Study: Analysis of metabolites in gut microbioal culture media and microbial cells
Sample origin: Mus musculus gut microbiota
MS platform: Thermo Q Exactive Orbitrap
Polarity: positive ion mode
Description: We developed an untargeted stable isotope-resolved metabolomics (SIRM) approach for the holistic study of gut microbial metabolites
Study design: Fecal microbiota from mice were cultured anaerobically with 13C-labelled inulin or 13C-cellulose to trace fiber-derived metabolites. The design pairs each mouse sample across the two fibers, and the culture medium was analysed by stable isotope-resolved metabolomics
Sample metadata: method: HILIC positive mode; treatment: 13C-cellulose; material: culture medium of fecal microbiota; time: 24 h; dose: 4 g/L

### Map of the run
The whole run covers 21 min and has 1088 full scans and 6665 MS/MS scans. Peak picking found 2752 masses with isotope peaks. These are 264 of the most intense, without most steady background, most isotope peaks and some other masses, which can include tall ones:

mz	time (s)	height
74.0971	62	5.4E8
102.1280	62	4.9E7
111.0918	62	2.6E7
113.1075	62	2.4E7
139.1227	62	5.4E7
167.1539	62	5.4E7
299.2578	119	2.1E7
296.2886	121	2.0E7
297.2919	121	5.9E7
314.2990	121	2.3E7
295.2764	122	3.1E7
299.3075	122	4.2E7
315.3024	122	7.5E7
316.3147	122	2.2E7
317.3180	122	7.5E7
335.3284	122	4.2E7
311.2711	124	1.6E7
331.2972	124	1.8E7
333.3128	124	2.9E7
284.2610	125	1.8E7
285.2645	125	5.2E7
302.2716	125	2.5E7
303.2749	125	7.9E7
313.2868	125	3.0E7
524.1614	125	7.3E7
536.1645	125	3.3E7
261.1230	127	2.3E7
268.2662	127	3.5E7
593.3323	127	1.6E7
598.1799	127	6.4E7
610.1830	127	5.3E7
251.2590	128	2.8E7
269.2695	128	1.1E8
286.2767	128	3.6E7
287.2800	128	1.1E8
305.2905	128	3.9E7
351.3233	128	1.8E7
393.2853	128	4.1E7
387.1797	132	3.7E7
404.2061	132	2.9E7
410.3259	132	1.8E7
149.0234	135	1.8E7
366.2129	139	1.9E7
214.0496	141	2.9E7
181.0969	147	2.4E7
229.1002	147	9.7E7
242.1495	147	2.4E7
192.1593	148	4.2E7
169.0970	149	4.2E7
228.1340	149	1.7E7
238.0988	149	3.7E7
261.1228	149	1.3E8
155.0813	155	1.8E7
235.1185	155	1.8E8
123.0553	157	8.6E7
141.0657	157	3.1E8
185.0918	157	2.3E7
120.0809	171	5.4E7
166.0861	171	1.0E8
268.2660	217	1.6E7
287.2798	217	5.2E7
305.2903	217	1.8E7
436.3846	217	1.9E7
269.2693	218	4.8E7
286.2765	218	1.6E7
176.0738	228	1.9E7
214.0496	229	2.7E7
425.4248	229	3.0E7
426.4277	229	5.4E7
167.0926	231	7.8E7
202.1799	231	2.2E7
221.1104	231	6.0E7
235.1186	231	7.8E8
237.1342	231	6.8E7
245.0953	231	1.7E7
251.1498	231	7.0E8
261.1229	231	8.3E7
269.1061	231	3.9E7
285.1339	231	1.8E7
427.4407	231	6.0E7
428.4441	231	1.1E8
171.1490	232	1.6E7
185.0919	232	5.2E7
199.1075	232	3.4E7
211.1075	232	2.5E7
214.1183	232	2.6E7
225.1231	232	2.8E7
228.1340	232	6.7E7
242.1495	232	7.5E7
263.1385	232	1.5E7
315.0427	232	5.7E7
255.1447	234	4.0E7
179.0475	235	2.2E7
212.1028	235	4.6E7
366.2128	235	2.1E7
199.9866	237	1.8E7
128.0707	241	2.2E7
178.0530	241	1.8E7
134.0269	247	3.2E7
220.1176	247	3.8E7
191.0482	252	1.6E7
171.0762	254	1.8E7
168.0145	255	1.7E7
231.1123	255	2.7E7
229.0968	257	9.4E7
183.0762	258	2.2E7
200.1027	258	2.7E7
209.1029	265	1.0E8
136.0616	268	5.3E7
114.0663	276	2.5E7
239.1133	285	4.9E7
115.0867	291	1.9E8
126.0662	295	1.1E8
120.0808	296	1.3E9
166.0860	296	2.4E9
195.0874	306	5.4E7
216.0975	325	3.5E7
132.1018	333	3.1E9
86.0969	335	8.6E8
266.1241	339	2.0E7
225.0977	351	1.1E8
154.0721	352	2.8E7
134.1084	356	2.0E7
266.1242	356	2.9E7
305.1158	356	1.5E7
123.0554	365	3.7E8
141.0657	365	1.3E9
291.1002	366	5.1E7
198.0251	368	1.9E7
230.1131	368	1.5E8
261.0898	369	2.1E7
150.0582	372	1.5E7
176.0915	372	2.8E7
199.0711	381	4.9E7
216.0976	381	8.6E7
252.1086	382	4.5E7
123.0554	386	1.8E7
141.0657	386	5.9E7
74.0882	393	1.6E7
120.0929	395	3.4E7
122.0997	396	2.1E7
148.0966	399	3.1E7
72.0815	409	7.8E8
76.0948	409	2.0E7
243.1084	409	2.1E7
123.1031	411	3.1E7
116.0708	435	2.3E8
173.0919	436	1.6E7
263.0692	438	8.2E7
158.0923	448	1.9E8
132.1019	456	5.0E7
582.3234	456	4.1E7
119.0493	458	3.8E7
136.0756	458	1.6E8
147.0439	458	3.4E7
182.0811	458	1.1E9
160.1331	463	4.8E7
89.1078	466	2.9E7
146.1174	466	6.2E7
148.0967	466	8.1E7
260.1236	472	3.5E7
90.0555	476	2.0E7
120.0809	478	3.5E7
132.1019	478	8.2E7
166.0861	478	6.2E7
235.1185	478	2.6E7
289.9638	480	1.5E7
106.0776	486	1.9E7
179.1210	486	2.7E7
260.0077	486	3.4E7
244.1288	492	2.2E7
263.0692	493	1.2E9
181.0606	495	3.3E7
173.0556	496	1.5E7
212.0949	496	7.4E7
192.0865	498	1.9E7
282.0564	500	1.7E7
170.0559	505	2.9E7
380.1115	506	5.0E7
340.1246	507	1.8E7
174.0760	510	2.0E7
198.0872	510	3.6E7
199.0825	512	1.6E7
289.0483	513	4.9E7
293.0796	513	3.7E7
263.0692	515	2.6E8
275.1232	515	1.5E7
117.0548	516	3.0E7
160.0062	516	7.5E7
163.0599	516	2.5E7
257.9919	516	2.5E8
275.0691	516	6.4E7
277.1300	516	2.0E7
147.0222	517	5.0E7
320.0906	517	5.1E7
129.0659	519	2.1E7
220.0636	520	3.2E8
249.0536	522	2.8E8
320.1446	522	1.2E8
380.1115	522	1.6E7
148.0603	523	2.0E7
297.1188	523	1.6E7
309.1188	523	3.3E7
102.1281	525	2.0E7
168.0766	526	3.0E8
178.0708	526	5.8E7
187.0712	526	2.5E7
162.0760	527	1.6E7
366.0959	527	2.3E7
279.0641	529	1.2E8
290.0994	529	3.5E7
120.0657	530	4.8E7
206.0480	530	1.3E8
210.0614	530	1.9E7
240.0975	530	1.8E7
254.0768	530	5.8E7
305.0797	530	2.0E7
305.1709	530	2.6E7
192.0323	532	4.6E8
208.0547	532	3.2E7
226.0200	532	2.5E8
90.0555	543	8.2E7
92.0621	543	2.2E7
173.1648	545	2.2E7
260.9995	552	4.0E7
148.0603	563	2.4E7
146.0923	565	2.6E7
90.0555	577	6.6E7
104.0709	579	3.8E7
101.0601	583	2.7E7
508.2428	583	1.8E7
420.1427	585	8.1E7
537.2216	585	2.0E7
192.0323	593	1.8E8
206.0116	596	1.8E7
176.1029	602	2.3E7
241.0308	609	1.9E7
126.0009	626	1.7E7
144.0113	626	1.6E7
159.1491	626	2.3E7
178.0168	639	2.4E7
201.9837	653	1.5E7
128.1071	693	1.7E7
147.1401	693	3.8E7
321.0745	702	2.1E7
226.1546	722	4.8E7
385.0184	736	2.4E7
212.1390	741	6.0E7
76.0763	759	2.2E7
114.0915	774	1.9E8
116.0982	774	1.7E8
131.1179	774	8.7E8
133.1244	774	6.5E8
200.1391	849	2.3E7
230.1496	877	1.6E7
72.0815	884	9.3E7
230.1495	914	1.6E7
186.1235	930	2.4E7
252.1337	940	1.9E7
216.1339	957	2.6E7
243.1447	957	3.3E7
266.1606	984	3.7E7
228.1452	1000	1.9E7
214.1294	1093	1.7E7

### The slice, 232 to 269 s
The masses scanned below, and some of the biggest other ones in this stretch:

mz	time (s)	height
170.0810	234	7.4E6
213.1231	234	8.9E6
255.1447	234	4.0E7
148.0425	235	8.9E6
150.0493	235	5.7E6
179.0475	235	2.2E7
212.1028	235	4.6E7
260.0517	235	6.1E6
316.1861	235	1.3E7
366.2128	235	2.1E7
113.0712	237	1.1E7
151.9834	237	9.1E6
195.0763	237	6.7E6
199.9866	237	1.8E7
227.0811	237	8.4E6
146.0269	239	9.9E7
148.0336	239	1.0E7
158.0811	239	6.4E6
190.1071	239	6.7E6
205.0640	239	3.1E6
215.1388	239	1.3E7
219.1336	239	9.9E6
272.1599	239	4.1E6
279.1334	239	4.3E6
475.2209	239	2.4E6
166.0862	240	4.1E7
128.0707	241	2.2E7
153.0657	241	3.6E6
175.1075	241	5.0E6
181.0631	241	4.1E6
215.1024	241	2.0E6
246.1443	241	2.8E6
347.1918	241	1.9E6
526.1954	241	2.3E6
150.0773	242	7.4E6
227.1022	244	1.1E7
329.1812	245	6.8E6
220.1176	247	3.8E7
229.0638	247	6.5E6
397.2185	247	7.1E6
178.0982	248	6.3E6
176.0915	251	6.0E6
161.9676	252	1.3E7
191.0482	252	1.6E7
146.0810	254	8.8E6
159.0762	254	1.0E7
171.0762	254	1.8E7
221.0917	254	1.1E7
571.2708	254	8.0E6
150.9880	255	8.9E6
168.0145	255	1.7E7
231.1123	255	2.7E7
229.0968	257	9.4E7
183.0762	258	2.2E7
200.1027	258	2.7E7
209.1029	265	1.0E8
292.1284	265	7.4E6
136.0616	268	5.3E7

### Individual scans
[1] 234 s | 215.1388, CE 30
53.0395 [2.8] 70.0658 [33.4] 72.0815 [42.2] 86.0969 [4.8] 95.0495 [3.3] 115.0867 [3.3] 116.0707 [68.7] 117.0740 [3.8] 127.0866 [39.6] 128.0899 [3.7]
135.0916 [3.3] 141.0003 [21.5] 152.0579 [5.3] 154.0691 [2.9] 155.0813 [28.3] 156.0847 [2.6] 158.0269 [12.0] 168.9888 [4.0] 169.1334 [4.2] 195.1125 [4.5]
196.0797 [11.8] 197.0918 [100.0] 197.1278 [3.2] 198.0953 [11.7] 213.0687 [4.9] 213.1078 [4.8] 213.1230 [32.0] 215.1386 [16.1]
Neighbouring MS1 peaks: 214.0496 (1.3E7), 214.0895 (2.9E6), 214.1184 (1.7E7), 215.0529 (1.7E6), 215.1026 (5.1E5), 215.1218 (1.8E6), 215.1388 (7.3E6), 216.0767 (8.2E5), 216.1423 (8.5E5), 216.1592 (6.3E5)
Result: Ion C10H19N2O3+, likely [M+H]+ of C10H18N2O3; structure open. Likely class: Carboxylic acids and derivatives.
Peaks:
  70.0658 C4H8N+
  72.0815 C4H10N+
  86.0969 C5H12N+
  116.0707 C5H10NO2+
  127.0866 C6H11N2O+
  155.0813 C7H11N2O2+
  169.1334 C9H17N2O+
  215.1386 C10H19N2O3+ (precursor)

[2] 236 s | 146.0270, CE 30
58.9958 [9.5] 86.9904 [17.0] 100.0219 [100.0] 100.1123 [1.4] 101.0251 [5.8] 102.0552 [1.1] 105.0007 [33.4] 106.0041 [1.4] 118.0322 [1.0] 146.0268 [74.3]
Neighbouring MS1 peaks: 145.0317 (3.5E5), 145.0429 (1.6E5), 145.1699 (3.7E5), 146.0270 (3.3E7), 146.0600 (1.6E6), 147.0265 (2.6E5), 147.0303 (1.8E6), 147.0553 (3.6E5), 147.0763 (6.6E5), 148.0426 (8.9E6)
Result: Composition C5H8NO2S+; not identified further.
Peaks:
  58.9958 C2H3S+
  86.9904 C3H3OS+
  100.0219 C4H6NS+
  105.0007 C3H5O2S+
  146.0268 C5H8NO2S+ (precursor)

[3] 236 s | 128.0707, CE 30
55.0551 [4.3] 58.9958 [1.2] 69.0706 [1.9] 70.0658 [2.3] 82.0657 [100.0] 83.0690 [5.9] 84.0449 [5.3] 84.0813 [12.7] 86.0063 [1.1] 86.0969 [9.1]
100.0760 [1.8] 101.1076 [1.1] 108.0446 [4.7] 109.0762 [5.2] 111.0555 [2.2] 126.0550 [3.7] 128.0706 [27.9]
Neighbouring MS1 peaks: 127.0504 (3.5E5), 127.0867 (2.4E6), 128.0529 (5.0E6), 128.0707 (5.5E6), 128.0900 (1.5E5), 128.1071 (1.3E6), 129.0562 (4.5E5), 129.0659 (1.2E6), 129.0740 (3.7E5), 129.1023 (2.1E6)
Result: Ion C6H10NO2+, likely [M+H]+ of C6H9NO2; structure open. The spectrum may be mixed.
Chance of each structure for C6H9NO2 [M+H]+:
  2,3,4,5-tetrahydropyridine-2-carboxylic acid, O=C(O)C1CCCC=N1 12%
  4-methyl-2,3-dihydro-1H-pyrrole-2-carboxylic acid, CC1=CNC(C(=O)O)C1 6%
  not listed 82%
Peaks:
  55.0551 C4H7+
  82.0657 C5H8N+
  84.0449 C4H6NO+
  84.0813 C5H10N+
  128.0706 C6H10NO2+ (precursor)

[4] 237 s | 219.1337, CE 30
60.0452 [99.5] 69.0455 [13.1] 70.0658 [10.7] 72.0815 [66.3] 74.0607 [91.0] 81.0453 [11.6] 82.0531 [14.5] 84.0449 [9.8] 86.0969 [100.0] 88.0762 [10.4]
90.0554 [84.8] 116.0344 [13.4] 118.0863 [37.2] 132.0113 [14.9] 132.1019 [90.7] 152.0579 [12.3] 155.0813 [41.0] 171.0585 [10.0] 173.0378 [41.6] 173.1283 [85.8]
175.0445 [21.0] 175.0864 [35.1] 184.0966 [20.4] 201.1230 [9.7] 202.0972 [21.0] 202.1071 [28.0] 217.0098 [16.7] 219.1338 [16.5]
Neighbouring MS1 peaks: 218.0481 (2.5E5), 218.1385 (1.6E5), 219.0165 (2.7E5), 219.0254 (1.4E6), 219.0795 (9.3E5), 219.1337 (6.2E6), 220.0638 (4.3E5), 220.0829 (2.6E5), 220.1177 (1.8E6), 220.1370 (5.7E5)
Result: Ion C9H19N2O4+, likely [M+H]+ of C9H18N2O4; structure open.
Chance of each structure for C9H18N2O4 [M+H]+:
  Serylleucine, CC(C)CC(NC(=O)C(N)CO)C(=O)O 7%
  Ser-Ile, CCC(C)C(NC(=O)C(N)CO)C(=O)O 6%
  not listed 87%
Peaks:
  60.0452 C2H6NO+
  69.0455 C3H5N2+
  70.0658 C4H8N+
  72.0815 C4H10N+
  74.0607 C3H8NO+
  81.0453 C4H5N2+
  84.0449 C4H6NO+
  86.0969 C5H12N+
  88.0762 C4H10NO+
  90.0554 C3H8NO2+
  116.0344 C4H6NO3+
  118.0863 C5H12NO2+
  132.1019 C6H14NO2+
  155.0813 C7H11N2O2+
  173.1283 C8H17N2O2+
  184.0966 C9H14NO3+
  201.1230 C9H17N2O3+
  202.1071 C9H16NO4+
  219.1338 C9H19N2O4+ (precursor)

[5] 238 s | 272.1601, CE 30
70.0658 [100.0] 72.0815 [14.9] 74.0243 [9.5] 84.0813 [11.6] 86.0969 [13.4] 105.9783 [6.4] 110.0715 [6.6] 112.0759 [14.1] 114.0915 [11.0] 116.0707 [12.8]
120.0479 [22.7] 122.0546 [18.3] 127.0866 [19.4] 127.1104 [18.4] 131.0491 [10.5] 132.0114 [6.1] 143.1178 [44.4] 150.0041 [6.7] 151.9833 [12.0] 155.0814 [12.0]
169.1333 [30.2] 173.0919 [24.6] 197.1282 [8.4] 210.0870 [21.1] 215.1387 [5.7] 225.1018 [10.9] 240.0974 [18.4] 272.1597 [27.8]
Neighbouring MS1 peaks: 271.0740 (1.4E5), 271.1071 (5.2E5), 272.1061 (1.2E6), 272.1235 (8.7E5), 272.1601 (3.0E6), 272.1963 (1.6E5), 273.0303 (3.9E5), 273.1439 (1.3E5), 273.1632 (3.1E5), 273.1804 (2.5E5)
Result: Ion C12H22N3O4+, likely [M+H]+ of C12H21N3O4; structure open.
Peaks:
  70.0658 C4H8N+
  72.0815 C4H10N+
  74.0243 C2H4NO2+
  84.0813 C5H10N+
  86.0969 C5H12N+
  110.0715 C5H8N3+
  112.0759 C6H10NO+
  114.0915 C6H12NO+
  116.0707 C5H10NO2+
  127.0866 C6H11N2O+
  131.0491 C9H7O+
  143.1178 C7H15N2O+
  155.0814 C7H11N2O2+
  169.1333 C9H17N2O+
  173.0919 C7H13N2O3+
  197.1282 C10H17N2O2+
  210.0870 C9H12N3O3+
  215.1387 C10H19N2O3+
  272.1597 C12H22N3O4+ (precursor)

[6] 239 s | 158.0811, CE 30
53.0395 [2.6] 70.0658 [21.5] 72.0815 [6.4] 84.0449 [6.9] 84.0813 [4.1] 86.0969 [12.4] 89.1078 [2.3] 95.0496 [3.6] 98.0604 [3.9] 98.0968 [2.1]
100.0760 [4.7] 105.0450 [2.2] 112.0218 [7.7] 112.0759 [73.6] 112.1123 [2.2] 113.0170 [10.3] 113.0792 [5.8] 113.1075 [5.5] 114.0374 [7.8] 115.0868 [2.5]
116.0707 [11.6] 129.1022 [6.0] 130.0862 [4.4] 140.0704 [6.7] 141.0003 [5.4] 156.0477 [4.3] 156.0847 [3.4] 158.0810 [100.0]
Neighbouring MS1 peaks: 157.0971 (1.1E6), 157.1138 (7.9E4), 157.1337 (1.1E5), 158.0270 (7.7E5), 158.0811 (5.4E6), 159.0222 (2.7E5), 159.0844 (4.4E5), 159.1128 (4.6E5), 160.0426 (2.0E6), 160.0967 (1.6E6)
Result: Ion C7H12NO3+, likely [M+H]+ of C7H11NO3; structure open.
Peaks:
  70.0658 C4H8N+
  72.0815 C4H10N+
  84.0449 C4H6NO+
  84.0813 C5H10N+
  86.0969 C5H12N+
  95.0496 C6H7O+
  98.0604 C5H8NO+
  100.0760 C5H10NO+
  112.0759 C6H10NO+
  116.0707 C5H10NO2+
  130.0862 C6H12NO2+
  140.0704 C7H10NO2+
  158.0810 C7H12NO3+ (precursor)

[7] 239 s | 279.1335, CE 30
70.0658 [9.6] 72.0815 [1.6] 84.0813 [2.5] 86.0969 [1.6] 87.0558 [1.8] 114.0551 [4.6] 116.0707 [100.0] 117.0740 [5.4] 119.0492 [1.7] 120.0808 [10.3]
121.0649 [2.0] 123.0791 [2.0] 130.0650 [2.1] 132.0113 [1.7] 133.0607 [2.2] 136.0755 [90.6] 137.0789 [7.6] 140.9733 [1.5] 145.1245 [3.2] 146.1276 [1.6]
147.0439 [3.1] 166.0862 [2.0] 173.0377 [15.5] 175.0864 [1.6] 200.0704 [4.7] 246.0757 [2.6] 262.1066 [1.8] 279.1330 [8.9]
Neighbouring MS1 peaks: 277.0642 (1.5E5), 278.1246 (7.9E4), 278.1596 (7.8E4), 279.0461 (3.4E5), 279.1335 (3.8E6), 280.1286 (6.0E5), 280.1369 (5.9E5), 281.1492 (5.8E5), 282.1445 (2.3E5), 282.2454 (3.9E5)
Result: Putatively tyrosyl-proline (C14H18N2O4, [M+H]+): NC(Cc1ccc(O)cc1)C(=O)N1CCCC1C(=O)O.
Peaks:
  70.0658 C4H8N+ pyrrolinium (proline/pyrrolidine immonium)
  72.0815 C4H10N+
  84.0813 C5H10N+
  86.0969 C5H12N+
  114.0551 C5H8NO2+ (piece *N1CCCC1C(=O)O)
  116.0707 C5H10NO2+ (piece *N1CCCC1C(=O)O)
  119.0492 C8H7O+
  120.0808 C8H10N+ phenylalanine immonium
  121.0649 C8H9O+
  136.0755 C8H10NO+ tyrosine immonium
  147.0439 C9H7O2+
  279.1330 C14H19N2O4+ (precursor)

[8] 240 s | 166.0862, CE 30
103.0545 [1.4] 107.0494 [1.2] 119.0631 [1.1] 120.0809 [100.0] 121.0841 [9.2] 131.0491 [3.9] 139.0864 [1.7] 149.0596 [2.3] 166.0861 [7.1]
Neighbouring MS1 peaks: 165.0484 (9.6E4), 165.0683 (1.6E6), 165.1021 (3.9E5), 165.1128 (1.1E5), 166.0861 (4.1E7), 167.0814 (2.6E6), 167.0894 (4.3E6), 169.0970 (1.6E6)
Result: [M+H]+, C9H11NO2, NC(Cc1ccccc1)C(=O)O, Phenylalanine [level 2].
Peaks:
  103.0545 C8H7+
  107.0494 C7H7O+
  120.0809 C8H10N+
  131.0491 C9H7O+
  149.0596 C9H9O2+
  166.0861 C9H12NO2+ (precursor)

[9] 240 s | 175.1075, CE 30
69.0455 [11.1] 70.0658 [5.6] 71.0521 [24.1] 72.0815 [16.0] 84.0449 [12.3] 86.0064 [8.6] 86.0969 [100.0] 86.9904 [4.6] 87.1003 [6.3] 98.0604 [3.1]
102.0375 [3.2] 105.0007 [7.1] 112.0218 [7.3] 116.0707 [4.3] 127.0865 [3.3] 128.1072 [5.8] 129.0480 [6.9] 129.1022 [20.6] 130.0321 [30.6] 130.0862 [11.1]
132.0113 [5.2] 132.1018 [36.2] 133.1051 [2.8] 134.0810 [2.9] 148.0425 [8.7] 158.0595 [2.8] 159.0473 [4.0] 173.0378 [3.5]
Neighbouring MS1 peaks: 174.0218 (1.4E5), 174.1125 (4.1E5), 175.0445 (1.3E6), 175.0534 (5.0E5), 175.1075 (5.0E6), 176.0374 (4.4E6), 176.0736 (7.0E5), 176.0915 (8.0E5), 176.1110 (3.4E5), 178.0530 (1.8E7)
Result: Elutes with scan 6, and together they fit one molecule, C7H11NO3, as [M+H]+ there and [M+NH4]+ here. The ion is then C7H15N2O3+.
Peaks:
  69.0455 C3H5N2+
  70.0658 C4H8N+
  72.0815 C4H10N+
  84.0449 C4H6NO+
  86.0969 C5H12N+
  116.0707 C5H10NO2+
  129.1022 C6H13N2O+
  130.0862 C6H12NO2+
  132.1018 C6H14NO2+

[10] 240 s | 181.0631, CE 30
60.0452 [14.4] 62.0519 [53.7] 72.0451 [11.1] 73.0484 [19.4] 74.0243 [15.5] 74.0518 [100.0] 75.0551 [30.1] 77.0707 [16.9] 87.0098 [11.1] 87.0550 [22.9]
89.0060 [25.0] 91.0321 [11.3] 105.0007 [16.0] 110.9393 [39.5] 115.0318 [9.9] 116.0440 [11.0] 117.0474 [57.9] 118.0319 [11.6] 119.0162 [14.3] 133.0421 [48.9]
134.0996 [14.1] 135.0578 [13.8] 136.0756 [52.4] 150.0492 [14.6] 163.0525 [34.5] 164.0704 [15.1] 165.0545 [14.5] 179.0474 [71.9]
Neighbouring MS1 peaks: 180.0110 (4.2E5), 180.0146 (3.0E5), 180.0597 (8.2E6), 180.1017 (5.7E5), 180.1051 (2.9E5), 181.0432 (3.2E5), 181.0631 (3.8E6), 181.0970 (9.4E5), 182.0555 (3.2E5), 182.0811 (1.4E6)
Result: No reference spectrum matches. No confident formula. Precursor loses H2O to 163.0525, CH2O2 to 135.0578, CH2O2 + H2O to 117.0474. By mass alone: 87.0550 C3H7N2O+, 77.0707 C2H9N2O+, 74.0243 C2H4NO2+, 72.0451 C3H6NO+.

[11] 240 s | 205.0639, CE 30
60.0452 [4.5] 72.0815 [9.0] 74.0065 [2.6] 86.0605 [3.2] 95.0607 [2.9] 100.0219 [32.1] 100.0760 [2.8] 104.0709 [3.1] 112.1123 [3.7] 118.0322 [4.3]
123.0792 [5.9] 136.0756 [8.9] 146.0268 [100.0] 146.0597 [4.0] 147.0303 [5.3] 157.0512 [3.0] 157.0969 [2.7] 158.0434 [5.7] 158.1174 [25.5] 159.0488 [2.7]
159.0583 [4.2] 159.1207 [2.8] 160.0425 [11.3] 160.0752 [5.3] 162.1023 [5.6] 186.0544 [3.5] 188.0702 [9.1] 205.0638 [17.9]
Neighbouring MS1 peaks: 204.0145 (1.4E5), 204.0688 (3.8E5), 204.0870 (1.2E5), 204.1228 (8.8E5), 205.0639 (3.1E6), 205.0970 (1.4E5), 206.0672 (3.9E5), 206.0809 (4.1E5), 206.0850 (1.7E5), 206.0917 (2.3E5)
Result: Ion C7H13N2O3S+, likely [M+H]+ of C7H12N2O3S; structure open. Likely class: Carboxylic acids and derivatives.
Chance of each structure for C7H12N2O3S [M+H]+:
  2-(2-amino-2-oxoethyl)-1,3-thiazinane-4-carboxylic acid, NC(=O)CC1NC(C(=O)O)CCS1 10%
  not listed 90%
Peaks:
  60.0452 C2H6NO+
  72.0815 C4H10N+
  100.0219 C4H6NS+
  118.0322 C4H8NOS+
  146.0268 C5H8NO2S+
  159.0583 C6H11N2OS+
  160.0425 C6H10NO2S+
  205.0638 C7H13N2O3S+ (precursor)

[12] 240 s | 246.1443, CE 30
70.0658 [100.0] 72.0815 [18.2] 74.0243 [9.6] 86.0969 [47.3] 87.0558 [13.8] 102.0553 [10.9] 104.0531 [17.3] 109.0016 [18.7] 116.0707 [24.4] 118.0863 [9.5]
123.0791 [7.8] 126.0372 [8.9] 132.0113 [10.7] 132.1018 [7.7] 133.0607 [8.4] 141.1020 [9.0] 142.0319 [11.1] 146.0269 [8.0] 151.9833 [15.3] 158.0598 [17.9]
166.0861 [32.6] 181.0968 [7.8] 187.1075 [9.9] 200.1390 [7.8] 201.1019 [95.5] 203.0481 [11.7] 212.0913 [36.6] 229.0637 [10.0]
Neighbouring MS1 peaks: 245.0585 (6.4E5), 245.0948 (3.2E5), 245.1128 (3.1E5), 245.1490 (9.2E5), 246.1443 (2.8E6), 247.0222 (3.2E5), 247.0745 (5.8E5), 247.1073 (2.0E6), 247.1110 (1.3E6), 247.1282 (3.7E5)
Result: Ion C10H20N3O4+, likely [M+H]+ of C10H19N3O4; structure open.
Peaks:
  70.0658 C4H8N+
  72.0815 C4H10N+
  74.0243 C2H4NO2+
  86.0969 C5H12N+
  87.0558 C3H7N2O+
  102.0553 C4H8NO2+
  116.0707 C5H10NO2+
  118.0863 C5H12NO2+
  132.1018 C6H14NO2+
  133.0607 C4H9N2O3+
  141.1020 C7H13N2O+
  166.0861 C9H12NO2+
  181.0968 C9H13N2O2+
  187.1075 C8H15N2O3+
  200.1390 C9H18N3O2+

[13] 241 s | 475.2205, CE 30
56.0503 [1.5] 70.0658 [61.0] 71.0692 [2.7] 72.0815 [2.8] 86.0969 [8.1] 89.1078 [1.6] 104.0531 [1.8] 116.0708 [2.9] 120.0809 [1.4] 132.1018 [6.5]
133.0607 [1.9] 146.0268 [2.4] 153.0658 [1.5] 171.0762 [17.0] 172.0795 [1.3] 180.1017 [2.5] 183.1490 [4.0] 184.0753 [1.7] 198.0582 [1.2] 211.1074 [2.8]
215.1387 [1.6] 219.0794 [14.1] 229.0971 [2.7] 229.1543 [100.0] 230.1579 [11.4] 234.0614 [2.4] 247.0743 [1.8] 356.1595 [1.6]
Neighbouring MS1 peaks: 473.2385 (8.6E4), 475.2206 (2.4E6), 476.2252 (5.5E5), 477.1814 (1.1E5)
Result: Composition C20H35N4O7S+; not identified further.
Peaks:
  70.0658 C4H8N+
  86.0969 C5H12N+
  132.1018 C6H14NO2+
  171.0762 C7H11N2O3+
  229.1543 C11H21N2O3+

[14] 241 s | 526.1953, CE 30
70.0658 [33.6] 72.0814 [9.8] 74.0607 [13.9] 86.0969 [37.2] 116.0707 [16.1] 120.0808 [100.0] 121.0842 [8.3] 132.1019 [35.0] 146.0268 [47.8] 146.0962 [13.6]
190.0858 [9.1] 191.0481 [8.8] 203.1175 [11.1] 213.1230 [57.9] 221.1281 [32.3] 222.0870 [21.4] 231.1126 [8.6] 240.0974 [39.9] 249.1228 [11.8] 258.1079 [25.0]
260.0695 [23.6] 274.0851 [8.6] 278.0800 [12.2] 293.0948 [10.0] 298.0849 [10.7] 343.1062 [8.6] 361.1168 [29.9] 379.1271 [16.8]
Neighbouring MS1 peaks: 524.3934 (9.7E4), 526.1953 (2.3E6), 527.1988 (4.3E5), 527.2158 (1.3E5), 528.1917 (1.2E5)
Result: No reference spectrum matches. No confident formula. By mass alone: 146.0962 C10H12N+, 132.1019 C6H14NO2+, 120.0808 C8H10N+, 116.0707 C5H10NO2+, 86.0969 C5H12N+, 74.0607 C3H8NO+, 72.0814 C4H10N+, 70.0658 C4H8N+.

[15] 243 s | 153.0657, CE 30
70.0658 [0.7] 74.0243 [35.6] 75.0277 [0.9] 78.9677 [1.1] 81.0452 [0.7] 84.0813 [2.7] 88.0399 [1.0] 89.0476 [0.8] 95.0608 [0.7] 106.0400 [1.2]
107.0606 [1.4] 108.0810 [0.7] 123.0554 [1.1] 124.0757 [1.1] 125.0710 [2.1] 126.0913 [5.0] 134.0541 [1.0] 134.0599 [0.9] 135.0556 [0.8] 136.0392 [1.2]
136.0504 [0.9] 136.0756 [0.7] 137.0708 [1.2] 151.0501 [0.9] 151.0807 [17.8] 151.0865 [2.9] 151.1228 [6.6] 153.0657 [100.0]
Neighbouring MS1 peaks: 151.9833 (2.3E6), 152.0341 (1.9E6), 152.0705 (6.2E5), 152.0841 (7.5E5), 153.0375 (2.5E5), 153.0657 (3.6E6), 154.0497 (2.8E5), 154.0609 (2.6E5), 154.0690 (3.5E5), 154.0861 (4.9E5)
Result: Composition C7H9N2O2+; not identified further. May be an in-source fragment.
Peaks:
  74.0243 C2H4NO2+
  125.0710 C6H9N2O+
  153.0657 C7H9N2O2+ (precursor)

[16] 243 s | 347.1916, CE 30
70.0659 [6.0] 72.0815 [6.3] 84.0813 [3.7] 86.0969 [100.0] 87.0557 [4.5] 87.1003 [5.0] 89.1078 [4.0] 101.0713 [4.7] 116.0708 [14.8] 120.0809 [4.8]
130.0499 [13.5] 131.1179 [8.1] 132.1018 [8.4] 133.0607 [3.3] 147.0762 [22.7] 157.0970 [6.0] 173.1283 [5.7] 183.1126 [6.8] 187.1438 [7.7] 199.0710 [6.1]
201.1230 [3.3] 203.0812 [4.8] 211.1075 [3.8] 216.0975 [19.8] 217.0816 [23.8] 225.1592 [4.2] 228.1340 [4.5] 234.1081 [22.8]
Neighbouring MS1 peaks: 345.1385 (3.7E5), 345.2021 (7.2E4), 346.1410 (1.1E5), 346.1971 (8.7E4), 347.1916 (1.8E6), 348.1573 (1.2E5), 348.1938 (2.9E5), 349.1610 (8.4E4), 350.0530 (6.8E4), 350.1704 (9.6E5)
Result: Tentatively Ile-Asn-Thr, CCC(C)C(N)C(=O)NC(CC(N)=O)C(=O)NC(C(=O)O)C(C)O or a related isomer (C14H26N4O6, [M+H]+).
Chance of each structure for C14H26N4O6 [M+H]+:
  Ile-Asn-Thr, CCC(C)C(N)C(=O)NC(CC(N)=O)C(=O)NC(C(=O)O)C(C)O 42%
  Leu-Asn-Thr, CC(C)CC(N)C(=O)NC(CC(N)=O)C(=O)NC(C(=O)O)C(C)O 7%
  not listed 51%
Peaks:
  70.0659 C4H8N+
  72.0815 C4H10N+
  86.0969 C5H12N+
  87.0557 C3H7N2O+
  89.1078 C4H13N2+
  101.0713 C4H9N2O+
  116.0708 C5H10NO2+
  120.0809 C8H10N+
  130.0499 C5H8NO3+
  131.1179 C6H15N2O+
  132.1018 C6H14NO2+
  147.0762 C5H11N2O3+
  157.0970 C7H13N2O2+
  173.1283 C8H17N2O2+
  183.1126 C9H15N2O2+
  187.1438 C9H19N2O2+
  199.0710 C8H11N2O4+
  203.0812 C11H11N2O2+
  216.0975 C8H14N3O4+
  217.0816 C8H13N2O5+
  225.1592 C12H21N2O2+
  228.1340 C10H18N3O3+
  234.1081 C8H16N3O5+

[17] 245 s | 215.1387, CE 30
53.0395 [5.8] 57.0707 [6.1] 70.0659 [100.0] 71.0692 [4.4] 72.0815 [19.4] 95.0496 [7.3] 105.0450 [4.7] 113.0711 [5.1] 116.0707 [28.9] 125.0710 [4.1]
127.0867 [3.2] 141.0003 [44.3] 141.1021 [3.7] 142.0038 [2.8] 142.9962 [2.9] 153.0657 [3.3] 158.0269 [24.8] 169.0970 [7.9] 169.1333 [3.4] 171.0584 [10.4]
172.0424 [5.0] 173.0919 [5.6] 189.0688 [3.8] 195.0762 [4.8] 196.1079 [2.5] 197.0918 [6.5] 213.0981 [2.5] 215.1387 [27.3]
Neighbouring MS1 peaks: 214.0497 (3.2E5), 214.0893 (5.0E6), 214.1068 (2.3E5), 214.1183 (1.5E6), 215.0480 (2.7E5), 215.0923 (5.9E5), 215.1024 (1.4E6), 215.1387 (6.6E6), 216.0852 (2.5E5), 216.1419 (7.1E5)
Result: Ion C10H19N2O3+, likely [M+H]+ of C10H18N2O3; structure open.
Peaks:
  53.0395 C4H5+
  57.0707 C4H9+
  70.0659 C4H8N+
  72.0815 C4H10N+
  95.0496 C6H7O+
  105.0450 C6H5N2+
  113.0711 C5H9N2O+
  116.0707 C5H10NO2+
  125.0710 C6H9N2O+
  169.0970 C8H13N2O2+
  173.0919 C7H13N2O3+
  215.1387 C10H19N2O3+ (precursor)

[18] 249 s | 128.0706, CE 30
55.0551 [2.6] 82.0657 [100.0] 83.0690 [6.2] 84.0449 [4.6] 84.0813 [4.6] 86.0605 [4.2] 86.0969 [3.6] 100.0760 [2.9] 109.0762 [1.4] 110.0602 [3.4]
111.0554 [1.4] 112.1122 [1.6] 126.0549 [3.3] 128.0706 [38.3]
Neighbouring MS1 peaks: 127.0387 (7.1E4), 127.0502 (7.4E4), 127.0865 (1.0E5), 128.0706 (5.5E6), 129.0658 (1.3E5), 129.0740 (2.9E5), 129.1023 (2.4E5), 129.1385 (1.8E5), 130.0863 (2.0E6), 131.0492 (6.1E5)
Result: Composition C6H10NO2+; not identified further.
Peaks:
  82.0657 C5H8N+
  84.0449 C4H6NO+
  84.0813 C5H10N+
  86.0605 C4H8NO+
  128.0706 C6H10NO2+ (precursor)

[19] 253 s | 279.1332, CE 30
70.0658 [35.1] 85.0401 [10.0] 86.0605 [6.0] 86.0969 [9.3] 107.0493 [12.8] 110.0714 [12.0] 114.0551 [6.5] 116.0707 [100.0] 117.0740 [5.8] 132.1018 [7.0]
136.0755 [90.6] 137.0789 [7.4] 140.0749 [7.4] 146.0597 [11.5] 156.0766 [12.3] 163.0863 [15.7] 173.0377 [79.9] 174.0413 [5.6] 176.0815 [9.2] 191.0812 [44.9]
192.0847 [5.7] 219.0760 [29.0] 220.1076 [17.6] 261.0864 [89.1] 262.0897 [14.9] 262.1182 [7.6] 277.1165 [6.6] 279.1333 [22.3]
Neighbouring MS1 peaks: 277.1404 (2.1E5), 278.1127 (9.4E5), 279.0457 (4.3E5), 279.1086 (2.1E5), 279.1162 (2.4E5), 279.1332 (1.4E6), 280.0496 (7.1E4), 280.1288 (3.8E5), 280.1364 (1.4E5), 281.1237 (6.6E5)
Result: Ion C14H19N2O4+, likely [M+H]+ of C14H18N2O4; structure open. Likely class: Carboxylic acids and derivatives.
Chance of each structure for C14H18N2O4 [M+H]+:
  tyrosyl-proline, NC(Cc1ccc(O)cc1)C(=O)N1CCCC1C(=O)O 12%
  not listed 88%
Peaks:
  70.0658 C4H8N+
  85.0401 C3H5N2O+
  86.0605 C4H8NO+
  86.0969 C5H12N+
  107.0493 C7H7O+
  114.0551 C5H8NO2+
  116.0707 C5H10NO2+
  132.1018 C6H14NO2+
  136.0755 C8H10NO+
  146.0597 C9H8NO+
  163.0863 C9H11N2O+
  191.0812 C10H11N2O2+
  219.0760 C11H11N2O3+
  279.1333 C14H19N2O4+ (precursor)

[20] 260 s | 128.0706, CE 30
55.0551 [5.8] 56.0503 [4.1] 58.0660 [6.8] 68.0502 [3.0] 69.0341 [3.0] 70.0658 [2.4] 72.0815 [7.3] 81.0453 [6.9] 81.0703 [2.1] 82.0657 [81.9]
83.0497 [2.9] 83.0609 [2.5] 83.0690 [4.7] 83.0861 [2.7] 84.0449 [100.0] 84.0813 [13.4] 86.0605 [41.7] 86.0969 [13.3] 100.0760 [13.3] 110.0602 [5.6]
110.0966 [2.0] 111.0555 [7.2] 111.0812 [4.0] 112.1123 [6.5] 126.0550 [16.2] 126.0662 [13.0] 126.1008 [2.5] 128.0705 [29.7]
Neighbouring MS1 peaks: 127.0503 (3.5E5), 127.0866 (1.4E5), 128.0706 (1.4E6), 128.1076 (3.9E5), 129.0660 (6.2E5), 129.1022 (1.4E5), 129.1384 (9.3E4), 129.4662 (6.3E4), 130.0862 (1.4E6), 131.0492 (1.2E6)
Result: Composition C6H10NO2+; not identified further.
Peaks:
  55.0551 C4H7+
  56.0503 C3H6N+
  58.0660 C3H8N+
  72.0815 C4H10N+
  82.0657 C5H8N+
  84.0449 C4H6NO+
  84.0813 C5H10N+
  86.0605 C4H8NO+
  100.0760 C5H10NO+
  110.0602 C6H8NO+
  128.0705 C6H10NO2+ (precursor)

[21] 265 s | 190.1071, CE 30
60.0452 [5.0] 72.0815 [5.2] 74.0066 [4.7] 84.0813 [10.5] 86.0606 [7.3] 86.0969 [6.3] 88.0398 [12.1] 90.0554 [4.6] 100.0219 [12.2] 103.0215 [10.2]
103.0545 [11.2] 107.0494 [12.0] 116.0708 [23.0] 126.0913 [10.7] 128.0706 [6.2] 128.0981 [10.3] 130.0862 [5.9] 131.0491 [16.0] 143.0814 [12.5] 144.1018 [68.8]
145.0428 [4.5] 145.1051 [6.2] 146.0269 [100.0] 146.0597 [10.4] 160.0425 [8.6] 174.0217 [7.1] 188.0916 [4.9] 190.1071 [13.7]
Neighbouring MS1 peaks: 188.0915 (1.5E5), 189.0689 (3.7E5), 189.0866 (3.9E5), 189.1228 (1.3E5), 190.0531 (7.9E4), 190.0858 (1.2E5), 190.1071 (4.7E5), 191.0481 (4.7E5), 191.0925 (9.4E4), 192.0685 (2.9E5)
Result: Composition C8H16NO4+; not identified further. Some main peaks are unassigned, so the spectrum may be mixed.

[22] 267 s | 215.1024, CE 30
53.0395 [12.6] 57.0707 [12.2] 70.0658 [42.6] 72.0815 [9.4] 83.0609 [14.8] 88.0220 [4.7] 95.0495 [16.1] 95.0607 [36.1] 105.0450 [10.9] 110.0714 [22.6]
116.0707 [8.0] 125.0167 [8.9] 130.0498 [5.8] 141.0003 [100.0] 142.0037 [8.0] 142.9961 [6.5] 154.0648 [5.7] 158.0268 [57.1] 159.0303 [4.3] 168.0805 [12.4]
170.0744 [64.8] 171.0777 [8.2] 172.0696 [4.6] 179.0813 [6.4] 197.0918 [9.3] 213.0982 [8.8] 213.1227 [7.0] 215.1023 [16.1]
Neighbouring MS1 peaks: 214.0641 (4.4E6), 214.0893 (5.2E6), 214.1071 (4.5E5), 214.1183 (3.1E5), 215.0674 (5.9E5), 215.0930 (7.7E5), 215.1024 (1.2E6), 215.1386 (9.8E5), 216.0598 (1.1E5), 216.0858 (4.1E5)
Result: Composition C9H15N2O4+; not identified further. This ion alone may not settle the call. The spectrum may be mixed.

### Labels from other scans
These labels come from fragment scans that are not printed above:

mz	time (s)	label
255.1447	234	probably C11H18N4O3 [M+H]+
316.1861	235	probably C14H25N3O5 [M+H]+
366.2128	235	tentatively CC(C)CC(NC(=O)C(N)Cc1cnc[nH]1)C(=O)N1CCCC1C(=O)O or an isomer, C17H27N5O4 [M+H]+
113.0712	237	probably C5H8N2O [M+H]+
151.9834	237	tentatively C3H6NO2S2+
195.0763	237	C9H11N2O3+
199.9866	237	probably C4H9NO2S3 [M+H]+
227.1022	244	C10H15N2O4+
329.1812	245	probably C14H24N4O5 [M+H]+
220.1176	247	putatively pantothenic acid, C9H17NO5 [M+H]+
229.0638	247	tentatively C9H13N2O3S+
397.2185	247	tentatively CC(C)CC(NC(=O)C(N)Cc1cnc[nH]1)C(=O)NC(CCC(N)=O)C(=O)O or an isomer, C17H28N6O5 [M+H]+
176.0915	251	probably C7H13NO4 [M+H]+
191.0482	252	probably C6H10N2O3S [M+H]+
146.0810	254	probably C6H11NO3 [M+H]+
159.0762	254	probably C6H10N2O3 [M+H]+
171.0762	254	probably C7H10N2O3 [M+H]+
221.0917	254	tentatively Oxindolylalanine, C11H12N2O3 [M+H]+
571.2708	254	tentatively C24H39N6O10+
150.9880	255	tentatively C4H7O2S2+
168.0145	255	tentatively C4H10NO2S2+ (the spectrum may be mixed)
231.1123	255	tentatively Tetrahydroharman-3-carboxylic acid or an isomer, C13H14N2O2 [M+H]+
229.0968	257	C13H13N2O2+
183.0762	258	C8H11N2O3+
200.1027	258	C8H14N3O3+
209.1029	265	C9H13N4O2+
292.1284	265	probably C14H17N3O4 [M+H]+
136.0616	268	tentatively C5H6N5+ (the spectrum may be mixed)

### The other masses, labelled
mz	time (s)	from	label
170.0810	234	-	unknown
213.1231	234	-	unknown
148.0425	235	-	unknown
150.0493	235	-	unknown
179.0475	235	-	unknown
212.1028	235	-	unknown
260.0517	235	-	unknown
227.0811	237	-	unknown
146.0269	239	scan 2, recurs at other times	C5H8NO2S+ (perhaps background, or a peak's tail)
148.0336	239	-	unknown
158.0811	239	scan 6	probably C7H11NO3 [M+H]+
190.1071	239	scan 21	probably C8H16NO4+ (the spectrum may be mixed)
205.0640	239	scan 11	probably C7H12N2O3S [M+H]+
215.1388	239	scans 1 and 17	probably C10H18N2O3 [M+H]+
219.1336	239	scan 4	probably C9H18N2O4 [M+H]+
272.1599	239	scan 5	probably C12H21N3O4 [M+H]+
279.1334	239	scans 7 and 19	putatively tyrosyl-proline, C14H18N2O4 [M+H]+
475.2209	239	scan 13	C20H35N4O7S+
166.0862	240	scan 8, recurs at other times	putatively Phenylalanine, C9H11NO2 [M+H]+ (perhaps background, or a peak's tail)
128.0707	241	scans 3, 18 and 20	probably C6H9NO2 [M+H]+ (the spectrum may be mixed)
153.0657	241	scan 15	C7H9N2O2+
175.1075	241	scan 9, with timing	probably [M+NH4]+ of the molecule that gives 158.0811 (C7H11NO3)
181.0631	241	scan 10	unknown
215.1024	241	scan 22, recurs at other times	probably C9H15N2O4+ (the spectrum may be mixed) (perhaps background, or a peak's tail)
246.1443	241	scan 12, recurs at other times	probably C10H19N3O4 [M+H]+ (perhaps background, or a peak's tail)
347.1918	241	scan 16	tentatively Ile-Asn-Thr or an isomer, C14H26N4O6 [M+H]+
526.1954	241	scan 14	unknown
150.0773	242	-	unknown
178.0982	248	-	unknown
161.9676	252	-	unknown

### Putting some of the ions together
- At 239 s, 2 masses probably come from one molecule, C7H11NO3: 158.0811 [M+H]+ and 175.1075 [M+NH4]+.